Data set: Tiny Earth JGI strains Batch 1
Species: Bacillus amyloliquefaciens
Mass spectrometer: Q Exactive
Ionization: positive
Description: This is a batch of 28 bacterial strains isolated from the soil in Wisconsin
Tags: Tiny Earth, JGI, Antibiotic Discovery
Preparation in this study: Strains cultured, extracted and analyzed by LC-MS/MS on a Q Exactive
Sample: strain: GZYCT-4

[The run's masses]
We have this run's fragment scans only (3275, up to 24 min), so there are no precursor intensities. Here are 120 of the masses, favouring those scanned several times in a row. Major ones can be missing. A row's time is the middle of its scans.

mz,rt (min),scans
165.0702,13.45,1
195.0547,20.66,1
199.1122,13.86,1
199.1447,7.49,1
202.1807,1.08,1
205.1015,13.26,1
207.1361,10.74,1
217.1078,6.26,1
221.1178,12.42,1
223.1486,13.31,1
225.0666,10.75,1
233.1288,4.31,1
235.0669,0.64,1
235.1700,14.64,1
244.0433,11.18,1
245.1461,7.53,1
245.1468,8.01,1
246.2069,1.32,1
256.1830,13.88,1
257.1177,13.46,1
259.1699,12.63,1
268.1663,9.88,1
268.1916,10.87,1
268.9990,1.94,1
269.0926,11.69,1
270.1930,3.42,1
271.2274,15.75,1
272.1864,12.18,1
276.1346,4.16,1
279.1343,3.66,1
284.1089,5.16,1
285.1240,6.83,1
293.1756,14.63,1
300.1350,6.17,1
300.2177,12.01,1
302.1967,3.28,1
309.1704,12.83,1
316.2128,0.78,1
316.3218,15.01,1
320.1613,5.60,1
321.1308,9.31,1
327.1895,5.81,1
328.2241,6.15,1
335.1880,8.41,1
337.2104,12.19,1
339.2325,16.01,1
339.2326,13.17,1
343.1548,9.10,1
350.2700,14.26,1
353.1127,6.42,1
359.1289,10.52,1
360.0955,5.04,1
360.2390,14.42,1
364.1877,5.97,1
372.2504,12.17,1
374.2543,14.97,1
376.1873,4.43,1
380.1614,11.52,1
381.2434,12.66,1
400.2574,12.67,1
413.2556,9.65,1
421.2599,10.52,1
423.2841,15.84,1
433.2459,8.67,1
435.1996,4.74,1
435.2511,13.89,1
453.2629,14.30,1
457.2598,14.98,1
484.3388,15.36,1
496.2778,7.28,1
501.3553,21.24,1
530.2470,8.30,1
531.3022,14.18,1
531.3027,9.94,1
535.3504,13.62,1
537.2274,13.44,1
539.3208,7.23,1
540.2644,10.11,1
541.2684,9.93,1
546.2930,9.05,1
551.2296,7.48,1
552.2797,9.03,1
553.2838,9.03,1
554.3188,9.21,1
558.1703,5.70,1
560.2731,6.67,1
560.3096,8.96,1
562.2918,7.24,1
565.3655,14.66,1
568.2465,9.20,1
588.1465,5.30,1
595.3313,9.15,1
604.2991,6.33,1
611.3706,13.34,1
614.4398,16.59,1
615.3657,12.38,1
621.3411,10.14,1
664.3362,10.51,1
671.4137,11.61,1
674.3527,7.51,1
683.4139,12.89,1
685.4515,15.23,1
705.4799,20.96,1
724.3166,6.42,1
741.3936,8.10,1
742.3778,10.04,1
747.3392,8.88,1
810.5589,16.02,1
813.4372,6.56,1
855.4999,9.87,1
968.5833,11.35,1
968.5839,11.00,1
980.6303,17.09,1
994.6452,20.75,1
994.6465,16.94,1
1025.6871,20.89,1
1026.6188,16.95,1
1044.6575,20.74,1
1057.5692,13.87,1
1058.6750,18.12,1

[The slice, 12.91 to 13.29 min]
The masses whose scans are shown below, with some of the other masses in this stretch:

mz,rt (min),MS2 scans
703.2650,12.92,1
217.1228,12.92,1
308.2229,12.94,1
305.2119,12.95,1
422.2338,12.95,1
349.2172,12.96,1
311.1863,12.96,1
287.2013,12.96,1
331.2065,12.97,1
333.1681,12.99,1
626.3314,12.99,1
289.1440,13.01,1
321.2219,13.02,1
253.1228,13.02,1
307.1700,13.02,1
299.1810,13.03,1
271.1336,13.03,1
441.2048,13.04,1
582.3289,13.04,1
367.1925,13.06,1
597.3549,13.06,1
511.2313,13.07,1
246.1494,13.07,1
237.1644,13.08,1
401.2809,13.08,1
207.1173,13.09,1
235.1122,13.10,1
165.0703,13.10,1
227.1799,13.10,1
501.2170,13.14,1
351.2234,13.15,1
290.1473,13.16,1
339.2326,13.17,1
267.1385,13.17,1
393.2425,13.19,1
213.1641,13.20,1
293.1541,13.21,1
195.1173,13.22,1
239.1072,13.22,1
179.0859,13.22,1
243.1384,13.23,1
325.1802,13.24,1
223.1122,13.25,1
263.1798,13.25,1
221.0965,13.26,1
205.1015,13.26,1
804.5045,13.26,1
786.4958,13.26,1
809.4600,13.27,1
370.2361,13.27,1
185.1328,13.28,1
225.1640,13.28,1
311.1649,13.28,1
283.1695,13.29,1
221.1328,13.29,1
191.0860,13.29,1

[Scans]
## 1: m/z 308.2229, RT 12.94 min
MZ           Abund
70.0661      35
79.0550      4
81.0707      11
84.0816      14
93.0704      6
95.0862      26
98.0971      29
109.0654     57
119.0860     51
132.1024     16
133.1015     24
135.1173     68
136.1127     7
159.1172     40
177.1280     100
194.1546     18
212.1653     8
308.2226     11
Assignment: Ion C18H30NO3+, likely [M+H]+ of C18H29NO3; structure open.
Annotated peaks:
  70.0661 = C4H8N+
  79.0550 = C6H7+
  81.0707 = C6H9+
  84.0816 = C5H10N+
  93.0704 = C7H9+
  95.0862 = C7H11+
  98.0971 = C6H12N+
  109.0654 = C7H9O+
  119.0860 = C9H11+
  132.1024 = C6H14NO2+
  133.1015 = C10H13+
  135.1173 = C10H15+
  136.1127 = C9H14N+
  159.1172 = C12H15+
  177.1280 = C12H17O+
  194.1546 = C12H20NO+
  212.1653 = C12H22NO2+
  308.2226 = C18H30NO3+ (precursor)

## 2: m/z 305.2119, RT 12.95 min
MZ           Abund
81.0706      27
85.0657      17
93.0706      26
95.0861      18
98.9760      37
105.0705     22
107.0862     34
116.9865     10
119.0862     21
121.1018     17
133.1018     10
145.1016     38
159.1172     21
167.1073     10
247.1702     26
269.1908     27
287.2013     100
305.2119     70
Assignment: The ion is C19H29O3+.
Annotated peaks:
  81.0706 = C6H9+
  85.0657 = C5H9O+
  93.0706 = C7H9+
  95.0861 = C7H11+
  105.0705 = C8H9+
  107.0862 = C8H11+
  119.0862 = C9H11+
  121.1018 = C9H13+
  133.1018 = C10H13+
  145.1016 = C11H13+
  159.1172 = C12H15+
  167.1073 = C10H15O2+
  247.1702 = C16H23O2+
  269.1908 = C19H25O+
  287.2013 = C19H27O2+
  305.2119 = C19H29O3+ (precursor)
Possible structures for C19H28O3 [M+H]+ (probability):
  11-Ketoandrosterone, CC12CC(=O)C3C(CCC4CC(O)CCC43C)C1CCC2=O: 23%
  6-Ketodihydrotestosterone, CC12CCC3C(CC(=O)C4CC(=O)CCC43C)C1CCC2O: 7%
  3beta-Hydroxy-5alpha-androstane-7,17-dione, CC12CCC3C(C(=O)CC4CC(O)CCC43C)C1CCC2=O: 4%
  CC12CC(=O)CC1C1CCC3CC(O)CCC3(C)C1C(=O)C2: 4%
  not listed: 62%

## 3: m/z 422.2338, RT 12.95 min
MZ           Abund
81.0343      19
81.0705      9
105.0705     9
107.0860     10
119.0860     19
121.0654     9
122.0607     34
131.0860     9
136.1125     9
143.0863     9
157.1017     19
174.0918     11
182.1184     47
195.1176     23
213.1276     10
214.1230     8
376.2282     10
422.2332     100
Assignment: Tentative composition C26H32NO4+.
Annotated peaks:
  81.0343 = C5H5O+
  81.0705 = C6H9+
  105.0705 = C8H9+
  107.0860 = C8H11+
  119.0860 = C9H11+
  121.0654 = C8H9O+
  122.0607 = C7H8NO+
  131.0860 = C10H11+
  136.1125 = C9H14N+
  143.0863 = C11H11+
  157.1017 = C12H13+
  174.0918 = C11H12NO+
  182.1184 = C10H16NO2+
  195.1176 = C15H15+
  213.1276 = C15H17O+
  214.1230 = C14H16NO+
  376.2282 = C25H30NO2+
  422.2332 = C26H32NO4+ (precursor)

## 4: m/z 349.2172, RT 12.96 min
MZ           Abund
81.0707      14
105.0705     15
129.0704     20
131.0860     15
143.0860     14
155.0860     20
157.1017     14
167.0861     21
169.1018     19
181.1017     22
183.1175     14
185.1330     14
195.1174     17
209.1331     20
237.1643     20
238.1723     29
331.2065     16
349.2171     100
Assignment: The ion is C24H29O2+.
Annotated peaks:
  81.0707 = C6H9+
  105.0705 = C8H9+
  129.0704 = C10H9+
  131.0860 = C10H11+
  143.0860 = C11H11+
  155.0860 = C12H11+
  157.1017 = C12H13+
  167.0861 = C13H11+
  169.1018 = C13H13+
  181.1017 = C14H13+
  183.1175 = C14H15+
  185.1330 = C14H17+
  195.1174 = C15H15+
  209.1331 = C16H17+
  237.1643 = C18H21+
  238.1723 = C18H22+•
  331.2065 = C24H27O+
  349.2171 = C24H29O2+ (precursor)

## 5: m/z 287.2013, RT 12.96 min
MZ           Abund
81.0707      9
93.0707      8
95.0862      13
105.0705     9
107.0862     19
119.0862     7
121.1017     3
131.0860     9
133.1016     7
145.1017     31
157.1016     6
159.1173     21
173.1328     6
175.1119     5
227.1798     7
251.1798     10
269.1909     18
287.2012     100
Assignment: The ion is C19H27O2+.
Annotated peaks:
  81.0707 = C6H9+
  93.0707 = C7H9+
  95.0862 = C7H11+
  105.0705 = C8H9+
  107.0862 = C8H11+
  119.0862 = C9H11+
  121.1017 = C9H13+
  131.0860 = C10H11+
  133.1016 = C10H13+
  145.1017 = C11H13+
  157.1016 = C12H13+
  159.1173 = C12H15+
  173.1328 = C13H17+
  175.1119 = C12H15O+
  227.1798 = C17H23+
  251.1798 = C19H23+
  269.1909 = C19H25O+
  287.2012 = C19H27O2+ (precursor)

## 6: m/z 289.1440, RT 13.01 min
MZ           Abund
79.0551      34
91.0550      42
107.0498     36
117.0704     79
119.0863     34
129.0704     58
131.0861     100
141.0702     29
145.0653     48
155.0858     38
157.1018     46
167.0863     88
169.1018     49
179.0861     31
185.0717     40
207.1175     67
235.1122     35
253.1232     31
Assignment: The ion is C17H21O4+.
Annotated peaks:
  79.0551 = C6H7+
  91.0550 = C7H7+
  107.0498 = C7H7O+
  117.0704 = C9H9+
  119.0863 = C9H11+
  129.0704 = C10H9+
  131.0861 = C10H11+
  141.0702 = C11H9+
  145.0653 = C10H9O+
  155.0858 = C12H11+
  157.1018 = C12H13+
  167.0863 = C13H11+
  169.1018 = C13H13+
  179.0861 = C14H11+
  207.1175 = C16H15+
  235.1122 = C17H15O+
  253.1232 = C17H17O2+

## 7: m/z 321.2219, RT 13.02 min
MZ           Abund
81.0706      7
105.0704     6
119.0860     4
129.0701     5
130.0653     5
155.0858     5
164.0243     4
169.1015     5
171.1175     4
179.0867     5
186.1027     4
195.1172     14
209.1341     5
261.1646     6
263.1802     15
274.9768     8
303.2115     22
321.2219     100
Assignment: Tentative composition C23H29O+.
Annotated peaks:
  81.0706 = C6H9+
  105.0704 = C8H9+
  119.0860 = C9H11+
  129.0701 = C10H9+
  155.0858 = C12H11+
  169.1015 = C13H13+
  171.1175 = C13H15+
  179.0867 = C14H11+
  195.1172 = C15H15+
  209.1341 = C16H17+
  261.1646 = C20H21+
  263.1802 = C20H23+
  303.2115 = C23H27+
  321.2219 = C23H29O+ (precursor)

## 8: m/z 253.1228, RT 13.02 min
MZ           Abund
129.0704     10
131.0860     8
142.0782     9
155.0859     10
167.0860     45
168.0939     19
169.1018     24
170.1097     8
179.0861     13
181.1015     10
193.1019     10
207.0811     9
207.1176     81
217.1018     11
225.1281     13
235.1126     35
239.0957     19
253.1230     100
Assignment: The ion is C17H17O2+.
Annotated peaks:
  129.0704 = C10H9+
  131.0860 = C10H11+
  142.0782 = C11H10+•
  155.0859 = C12H11+
  167.0860 = C13H11+
  168.0939 = C13H12+•
  169.1018 = C13H13+
  170.1097 = C13H14+•
  179.0861 = C14H11+
  181.1015 = C14H13+
  193.1019 = C15H13+
  207.0811 = C15H11O+
  207.1176 = C16H15+
  217.1018 = C17H13+
  225.1281 = C16H17O+
  235.1126 = C17H15O+
  253.1230 = C17H17O2+ (precursor)

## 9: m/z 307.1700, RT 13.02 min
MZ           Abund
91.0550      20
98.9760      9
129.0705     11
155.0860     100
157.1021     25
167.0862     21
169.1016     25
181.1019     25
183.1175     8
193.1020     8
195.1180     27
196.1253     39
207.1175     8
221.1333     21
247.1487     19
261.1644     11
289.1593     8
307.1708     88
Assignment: The ion is C21H23O2+.
Annotated peaks:
  91.0550 = C7H7+
  129.0705 = C10H9+
  155.0860 = C12H11+
  157.1021 = C12H13+
  167.0862 = C13H11+
  169.1016 = C13H13+
  181.1019 = C14H13+
  183.1175 = C14H15+
  193.1020 = C15H13+
  195.1180 = C15H15+
  196.1253 = C15H16+•
  207.1175 = C16H15+
  221.1333 = C17H17+
  247.1487 = C19H19+
  261.1644 = C20H21+
  289.1593 = C21H21O+
  307.1708 = C21H23O2+ (precursor)

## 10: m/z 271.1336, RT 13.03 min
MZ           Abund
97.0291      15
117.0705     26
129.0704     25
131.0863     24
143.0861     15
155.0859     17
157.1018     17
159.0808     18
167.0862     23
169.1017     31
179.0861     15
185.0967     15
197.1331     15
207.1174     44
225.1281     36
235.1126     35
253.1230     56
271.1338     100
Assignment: The ion is C17H19O3+.
Annotated peaks:
  97.0291 = C5H5O2+
  117.0705 = C9H9+
  129.0704 = C10H9+
  131.0863 = C10H11+
  143.0861 = C11H11+
  155.0859 = C12H11+
  157.1018 = C12H13+
  159.0808 = C11H11O+
  167.0862 = C13H11+
  169.1017 = C13H13+
  179.0861 = C14H11+
  185.0967 = C13H13O+
  197.1331 = C15H17+
  207.1174 = C16H15+
  225.1281 = C16H17O+
  235.1126 = C17H15O+
  253.1230 = C17H17O2+
  271.1338 = C17H19O3+ (precursor)

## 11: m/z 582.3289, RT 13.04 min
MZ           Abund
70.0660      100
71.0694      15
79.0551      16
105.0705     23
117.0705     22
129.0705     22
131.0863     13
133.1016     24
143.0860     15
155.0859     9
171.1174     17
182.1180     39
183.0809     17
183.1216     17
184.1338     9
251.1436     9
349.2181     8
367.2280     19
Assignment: The ion is C30H48NO10+.
Annotated peaks:
  79.0551 = C6H7+
  105.0705 = C8H9+
  117.0705 = C9H9+
  129.0705 = C10H9+
  131.0863 = C10H11+
  133.1016 = C10H13+
  143.0860 = C11H11+
  155.0859 = C12H11+
  171.1174 = C13H15+
  182.1180 = C10H16NO2+
  183.0809 = C13H11O+
  184.1338 = C10H18NO2+
  251.1436 = C18H19O+

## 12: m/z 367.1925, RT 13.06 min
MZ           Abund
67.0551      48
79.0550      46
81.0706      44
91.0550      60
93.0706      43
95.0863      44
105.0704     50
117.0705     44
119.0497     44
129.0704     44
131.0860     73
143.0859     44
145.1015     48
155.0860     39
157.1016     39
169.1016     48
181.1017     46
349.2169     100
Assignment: Low-mass fragments fit 169.1016 C13H13+, 157.1016 C12H13+, 155.0860 C12H11+, 145.1015 C11H13+, 143.0859 C11H11+, 131.0860 C10H11+, 129.0704 C10H9+, 117.0705 C9H9+, 105.0704 C8H9+, 95.0863 C7H11+, 93.0706 C7H9+, 91.0550 C7H7+, 81.0706 C6H9+, 79.0550 C6H7+. Formula: undetermined. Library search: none.

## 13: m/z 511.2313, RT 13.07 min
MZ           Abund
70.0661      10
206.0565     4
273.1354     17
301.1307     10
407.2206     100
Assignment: Formula: undetermined. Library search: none.

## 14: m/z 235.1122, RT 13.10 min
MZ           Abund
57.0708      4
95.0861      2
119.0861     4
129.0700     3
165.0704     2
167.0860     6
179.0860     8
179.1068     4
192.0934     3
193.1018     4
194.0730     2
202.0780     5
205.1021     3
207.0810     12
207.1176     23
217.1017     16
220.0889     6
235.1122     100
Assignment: The ion is C17H15O+.
Annotated peaks:
  119.0861 = C9H11+
  129.0700 = C10H9+
  165.0704 = C13H9+
  167.0860 = C13H11+
  179.0860 = C14H11+
  192.0934 = C15H12+•
  193.1018 = C15H13+
  202.0780 = C16H10+•
  205.1021 = C16H13+
  207.0810 = C15H11O+
  207.1176 = C16H15+
  217.1017 = C17H13+
  220.0889 = C16H12O+•
  235.1122 = C17H15O+ (precursor)

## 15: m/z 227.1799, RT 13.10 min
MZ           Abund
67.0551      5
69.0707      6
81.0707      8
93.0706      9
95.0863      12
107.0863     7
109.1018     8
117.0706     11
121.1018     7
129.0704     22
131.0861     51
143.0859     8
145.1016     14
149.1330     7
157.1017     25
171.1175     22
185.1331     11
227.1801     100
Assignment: The ion is C17H23+.
Annotated peaks:
  67.0551 = C5H7+
  69.0707 = C5H9+
  81.0707 = C6H9+
  93.0706 = C7H9+
  95.0863 = C7H11+
  107.0863 = C8H11+
  109.1018 = C8H13+
  117.0706 = C9H9+
  121.1018 = C9H13+
  129.0704 = C10H9+
  131.0861 = C10H11+
  143.0859 = C11H11+
  145.1016 = C11H13+
  149.1330 = C11H17+
  157.1017 = C12H13+
  171.1175 = C13H15+
  185.1331 = C14H17+
  227.1801 = C17H23+ (precursor)

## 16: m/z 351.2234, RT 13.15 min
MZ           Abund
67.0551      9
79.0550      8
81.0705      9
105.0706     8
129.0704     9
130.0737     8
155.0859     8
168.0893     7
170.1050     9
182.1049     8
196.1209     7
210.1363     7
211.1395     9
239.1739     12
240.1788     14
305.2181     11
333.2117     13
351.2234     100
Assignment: Neutral losses: CH2O2 to 305.2181. Low-mass fragments fit 129.0704 C10H9+, 105.0706 C8H9+, 81.0705 C6H9+, 79.0550 C6H7+. Formula: undetermined. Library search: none.

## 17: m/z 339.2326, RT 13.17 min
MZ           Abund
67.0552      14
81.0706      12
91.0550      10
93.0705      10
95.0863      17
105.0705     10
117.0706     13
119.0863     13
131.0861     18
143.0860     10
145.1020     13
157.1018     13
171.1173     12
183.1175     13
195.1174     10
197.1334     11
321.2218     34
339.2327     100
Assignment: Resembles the [M+H-H2O]+ spectrum of Gitoxigenin (CC12CCC(O)CC1CCC1C2CCC2(C)C(C3=CC(=O)OC3)C(O)CC12O, m/z 373.2373); the precursor differs by -H2O2. Ion formula C23H31O2+. The scaffold is a hypothesis.
Annotated peaks:
  67.0552 = C5H7+
  81.0706 = C6H9+
  91.0550 = C7H7+
  93.0705 = C7H9+
  95.0863 = C7H11+
  105.0705 = C8H9+
  117.0706 = C9H9+
  119.0863 = C9H11+
  131.0861 = C10H11+
  143.0860 = C11H11+
  145.1020 = C11H13+
  157.1018 = C12H13+
  171.1173 = C13H15+
  183.1175 = C14H15+
  195.1174 = C15H15+
  197.1334 = C15H17+
  321.2218 = C23H29O+
  339.2327 = C23H31O2+ (precursor)

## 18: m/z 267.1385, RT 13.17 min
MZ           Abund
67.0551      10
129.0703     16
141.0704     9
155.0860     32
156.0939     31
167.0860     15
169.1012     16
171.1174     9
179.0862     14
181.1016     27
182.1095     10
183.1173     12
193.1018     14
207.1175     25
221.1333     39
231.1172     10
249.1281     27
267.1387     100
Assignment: The ion is C18H19O2+.
Annotated peaks:
  67.0551 = C5H7+
  129.0703 = C10H9+
  141.0704 = C11H9+
  155.0860 = C12H11+
  156.0939 = C12H12+•
  167.0860 = C13H11+
  169.1012 = C13H13+
  171.1174 = C13H15+
  179.0862 = C14H11+
  181.1016 = C14H13+
  182.1095 = C14H14+•
  183.1173 = C14H15+
  193.1018 = C15H13+
  207.1175 = C16H15+
  221.1333 = C17H17+
  231.1172 = C18H15+
  249.1281 = C18H17O+
  267.1387 = C18H19O2+ (precursor)

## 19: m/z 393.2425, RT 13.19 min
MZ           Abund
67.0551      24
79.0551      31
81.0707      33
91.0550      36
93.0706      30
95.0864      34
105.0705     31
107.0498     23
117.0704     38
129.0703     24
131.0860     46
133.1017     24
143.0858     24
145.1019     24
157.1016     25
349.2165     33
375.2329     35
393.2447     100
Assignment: Tentative composition C26H33O3+.
Annotated peaks:
  67.0551 = C5H7+
  79.0551 = C6H7+
  81.0707 = C6H9+
  91.0550 = C7H7+
  93.0706 = C7H9+
  95.0864 = C7H11+
  105.0705 = C8H9+
  107.0498 = C7H7O+
  117.0704 = C9H9+
  129.0703 = C10H9+
  131.0860 = C10H11+
  133.1017 = C10H13+
  143.0858 = C11H11+
  145.1019 = C11H13+
  157.1016 = C12H13+
  349.2165 = C24H29O2+
  375.2329 = C26H31O2+
  393.2447 = C26H33O3+ (precursor)

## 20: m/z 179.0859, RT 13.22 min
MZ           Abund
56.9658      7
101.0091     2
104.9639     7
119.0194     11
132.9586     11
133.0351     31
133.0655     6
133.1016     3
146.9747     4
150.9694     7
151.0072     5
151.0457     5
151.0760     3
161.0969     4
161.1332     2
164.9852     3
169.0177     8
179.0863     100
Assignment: Tentative composition C14H11+. May be an in-source fragment.

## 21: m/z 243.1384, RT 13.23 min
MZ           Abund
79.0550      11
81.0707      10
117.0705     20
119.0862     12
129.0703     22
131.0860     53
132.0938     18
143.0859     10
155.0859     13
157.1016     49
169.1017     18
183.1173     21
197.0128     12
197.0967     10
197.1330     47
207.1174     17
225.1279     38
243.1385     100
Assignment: The ion is C16H19O2+.
Annotated peaks:
  79.0550 = C6H7+
  81.0707 = C6H9+
  117.0705 = C9H9+
  119.0862 = C9H11+
  129.0703 = C10H9+
  131.0860 = C10H11+
  132.0938 = C10H12+•
  143.0859 = C11H11+
  155.0859 = C12H11+
  157.1016 = C12H13+
  169.1017 = C13H13+
  183.1173 = C14H15+
  197.0967 = C14H13O+
  197.1330 = C15H17+
  207.1174 = C16H15+
  225.1279 = C16H17O+
  243.1385 = C16H19O2+ (precursor)

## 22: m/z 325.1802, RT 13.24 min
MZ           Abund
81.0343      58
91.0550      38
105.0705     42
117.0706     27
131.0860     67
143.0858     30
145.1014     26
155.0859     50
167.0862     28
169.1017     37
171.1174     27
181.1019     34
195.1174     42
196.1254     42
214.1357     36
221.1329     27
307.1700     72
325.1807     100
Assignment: The ion is C21H25O3+.
Annotated peaks:
  81.0343 = C5H5O+
  91.0550 = C7H7+
  105.0705 = C8H9+
  117.0706 = C9H9+
  131.0860 = C10H11+
  143.0858 = C11H11+
  145.1014 = C11H13+
  155.0859 = C12H11+
  167.0862 = C13H11+
  169.1017 = C13H13+
  171.1174 = C13H15+
  181.1019 = C14H13+
  195.1174 = C15H15+
  196.1254 = C15H16+•
  214.1357 = C15H18O+•
  221.1329 = C17H17+
  307.1700 = C21H23O2+
  325.1807 = C21H25O3+ (precursor)

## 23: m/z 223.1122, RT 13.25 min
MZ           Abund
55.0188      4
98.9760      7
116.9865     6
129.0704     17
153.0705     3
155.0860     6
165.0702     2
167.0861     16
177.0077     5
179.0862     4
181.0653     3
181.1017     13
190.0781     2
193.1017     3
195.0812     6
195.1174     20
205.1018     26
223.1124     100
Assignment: The ion is C16H15O+.
Annotated peaks:
  55.0188 = C3H3O+
  129.0704 = C10H9+
  153.0705 = C12H9+
  155.0860 = C12H11+
  165.0702 = C13H9+
  167.0861 = C13H11+
  179.0862 = C14H11+
  181.0653 = C13H9O+
  181.1017 = C14H13+
  193.1017 = C15H13+
  195.0812 = C14H11O+
  195.1174 = C15H15+
  205.1018 = C16H13+
  223.1124 = C16H15O+ (precursor)

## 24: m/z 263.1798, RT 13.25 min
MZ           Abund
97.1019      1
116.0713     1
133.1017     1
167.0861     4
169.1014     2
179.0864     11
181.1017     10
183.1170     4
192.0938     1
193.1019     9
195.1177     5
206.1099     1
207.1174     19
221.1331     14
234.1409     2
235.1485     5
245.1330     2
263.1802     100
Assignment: The ion is C20H23+.
Annotated peaks:
  97.1019 = C7H13+
  133.1017 = C10H13+
  167.0861 = C13H11+
  169.1014 = C13H13+
  179.0864 = C14H11+
  181.1017 = C14H13+
  183.1170 = C14H15+
  193.1019 = C15H13+
  195.1177 = C15H15+
  207.1174 = C16H15+
  221.1331 = C17H17+
  234.1409 = C18H18+•
  235.1485 = C18H19+
  263.1802 = C20H23+ (precursor)

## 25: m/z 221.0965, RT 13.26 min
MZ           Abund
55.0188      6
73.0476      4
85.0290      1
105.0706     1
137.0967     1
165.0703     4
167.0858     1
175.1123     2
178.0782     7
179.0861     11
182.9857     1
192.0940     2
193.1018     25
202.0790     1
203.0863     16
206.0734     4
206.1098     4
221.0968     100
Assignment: The ion is C16H13O+.
Annotated peaks:
  55.0188 = C3H3O+
  105.0706 = C8H9+
  165.0703 = C13H9+
  167.0858 = C13H11+
  178.0782 = C14H10+•
  179.0861 = C14H11+
  193.1018 = C15H13+
  203.0863 = C16H11+
  206.0734 = C15H10O+•
  221.0968 = C16H13O+ (precursor)

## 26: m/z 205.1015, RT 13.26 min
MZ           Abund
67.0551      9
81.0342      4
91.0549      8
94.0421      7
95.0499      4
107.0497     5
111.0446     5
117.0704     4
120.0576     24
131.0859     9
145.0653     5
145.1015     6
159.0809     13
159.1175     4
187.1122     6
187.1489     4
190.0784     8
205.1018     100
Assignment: Tentative composition C16H13+. Another ion of the same compound would help confirm this.

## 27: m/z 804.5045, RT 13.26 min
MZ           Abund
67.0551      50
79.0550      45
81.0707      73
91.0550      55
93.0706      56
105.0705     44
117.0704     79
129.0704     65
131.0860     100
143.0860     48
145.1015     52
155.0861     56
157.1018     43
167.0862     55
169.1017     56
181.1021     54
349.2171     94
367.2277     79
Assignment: Low-mass fragments fit 169.1017 C13H13+, 157.1018 C12H13+, 155.0861 C12H11+, 145.1015 C11H13+, 143.0860 C11H11+, 131.0860 C10H11+, 129.0704 C10H9+, 117.0704 C9H9+, 105.0705 C8H9+, 93.0706 C7H9+, 91.0550 C7H7+, 79.0550 C6H7+. Formula: undetermined. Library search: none.

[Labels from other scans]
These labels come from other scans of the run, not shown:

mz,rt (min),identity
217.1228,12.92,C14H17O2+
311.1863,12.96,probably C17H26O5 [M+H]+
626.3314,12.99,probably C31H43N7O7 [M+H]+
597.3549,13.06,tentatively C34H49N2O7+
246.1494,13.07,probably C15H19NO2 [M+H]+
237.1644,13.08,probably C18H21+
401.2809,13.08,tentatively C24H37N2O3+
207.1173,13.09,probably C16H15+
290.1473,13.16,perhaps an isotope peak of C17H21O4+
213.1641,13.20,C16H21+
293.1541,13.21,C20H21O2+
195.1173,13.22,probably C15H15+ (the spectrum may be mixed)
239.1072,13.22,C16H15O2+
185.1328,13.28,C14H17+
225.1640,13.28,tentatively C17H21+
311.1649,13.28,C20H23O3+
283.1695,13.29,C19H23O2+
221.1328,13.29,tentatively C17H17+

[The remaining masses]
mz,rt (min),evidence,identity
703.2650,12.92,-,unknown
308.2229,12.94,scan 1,probably C18H29NO3 [M+H]+
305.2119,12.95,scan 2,C19H29O3+
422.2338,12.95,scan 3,tentatively C26H32NO4+
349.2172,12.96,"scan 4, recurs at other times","C24H29O2+ (perhaps background, or a peak's tail)"
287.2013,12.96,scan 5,C19H27O2+
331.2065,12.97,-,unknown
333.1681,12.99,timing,probably [M+Na]+ of the molecule that gives 311.1863 (C17H26O5)
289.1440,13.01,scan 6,C17H21O4+
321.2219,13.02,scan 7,tentatively C23H29O+
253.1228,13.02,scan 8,C17H17O2+
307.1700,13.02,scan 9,C21H23O2+
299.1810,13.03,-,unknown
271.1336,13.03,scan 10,C17H19O3+
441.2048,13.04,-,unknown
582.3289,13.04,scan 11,C30H48NO10+
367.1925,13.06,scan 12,unknown
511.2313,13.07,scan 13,unknown
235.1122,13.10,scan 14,C17H15O+
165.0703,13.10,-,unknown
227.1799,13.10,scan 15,C17H23+
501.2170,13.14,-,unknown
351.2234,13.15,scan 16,unknown
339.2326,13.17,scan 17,C23H31O2+
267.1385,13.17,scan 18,C18H19O2+
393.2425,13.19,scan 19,tentatively C26H33O3+
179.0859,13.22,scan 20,tentatively C14H11+
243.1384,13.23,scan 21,C16H19O2+
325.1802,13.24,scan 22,C21H25O3+
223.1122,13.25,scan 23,C16H15O+
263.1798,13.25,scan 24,C20H23+
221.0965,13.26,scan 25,C16H13O+
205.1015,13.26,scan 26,tentatively C16H13+
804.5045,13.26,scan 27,unknown
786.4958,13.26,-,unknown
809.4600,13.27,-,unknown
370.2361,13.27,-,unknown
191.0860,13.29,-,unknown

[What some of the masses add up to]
- At 12.96 min, 2 masses probably come from one molecule, C17H26O5: 311.1863 [M+H]+ and 333.1681 [M+Na]+.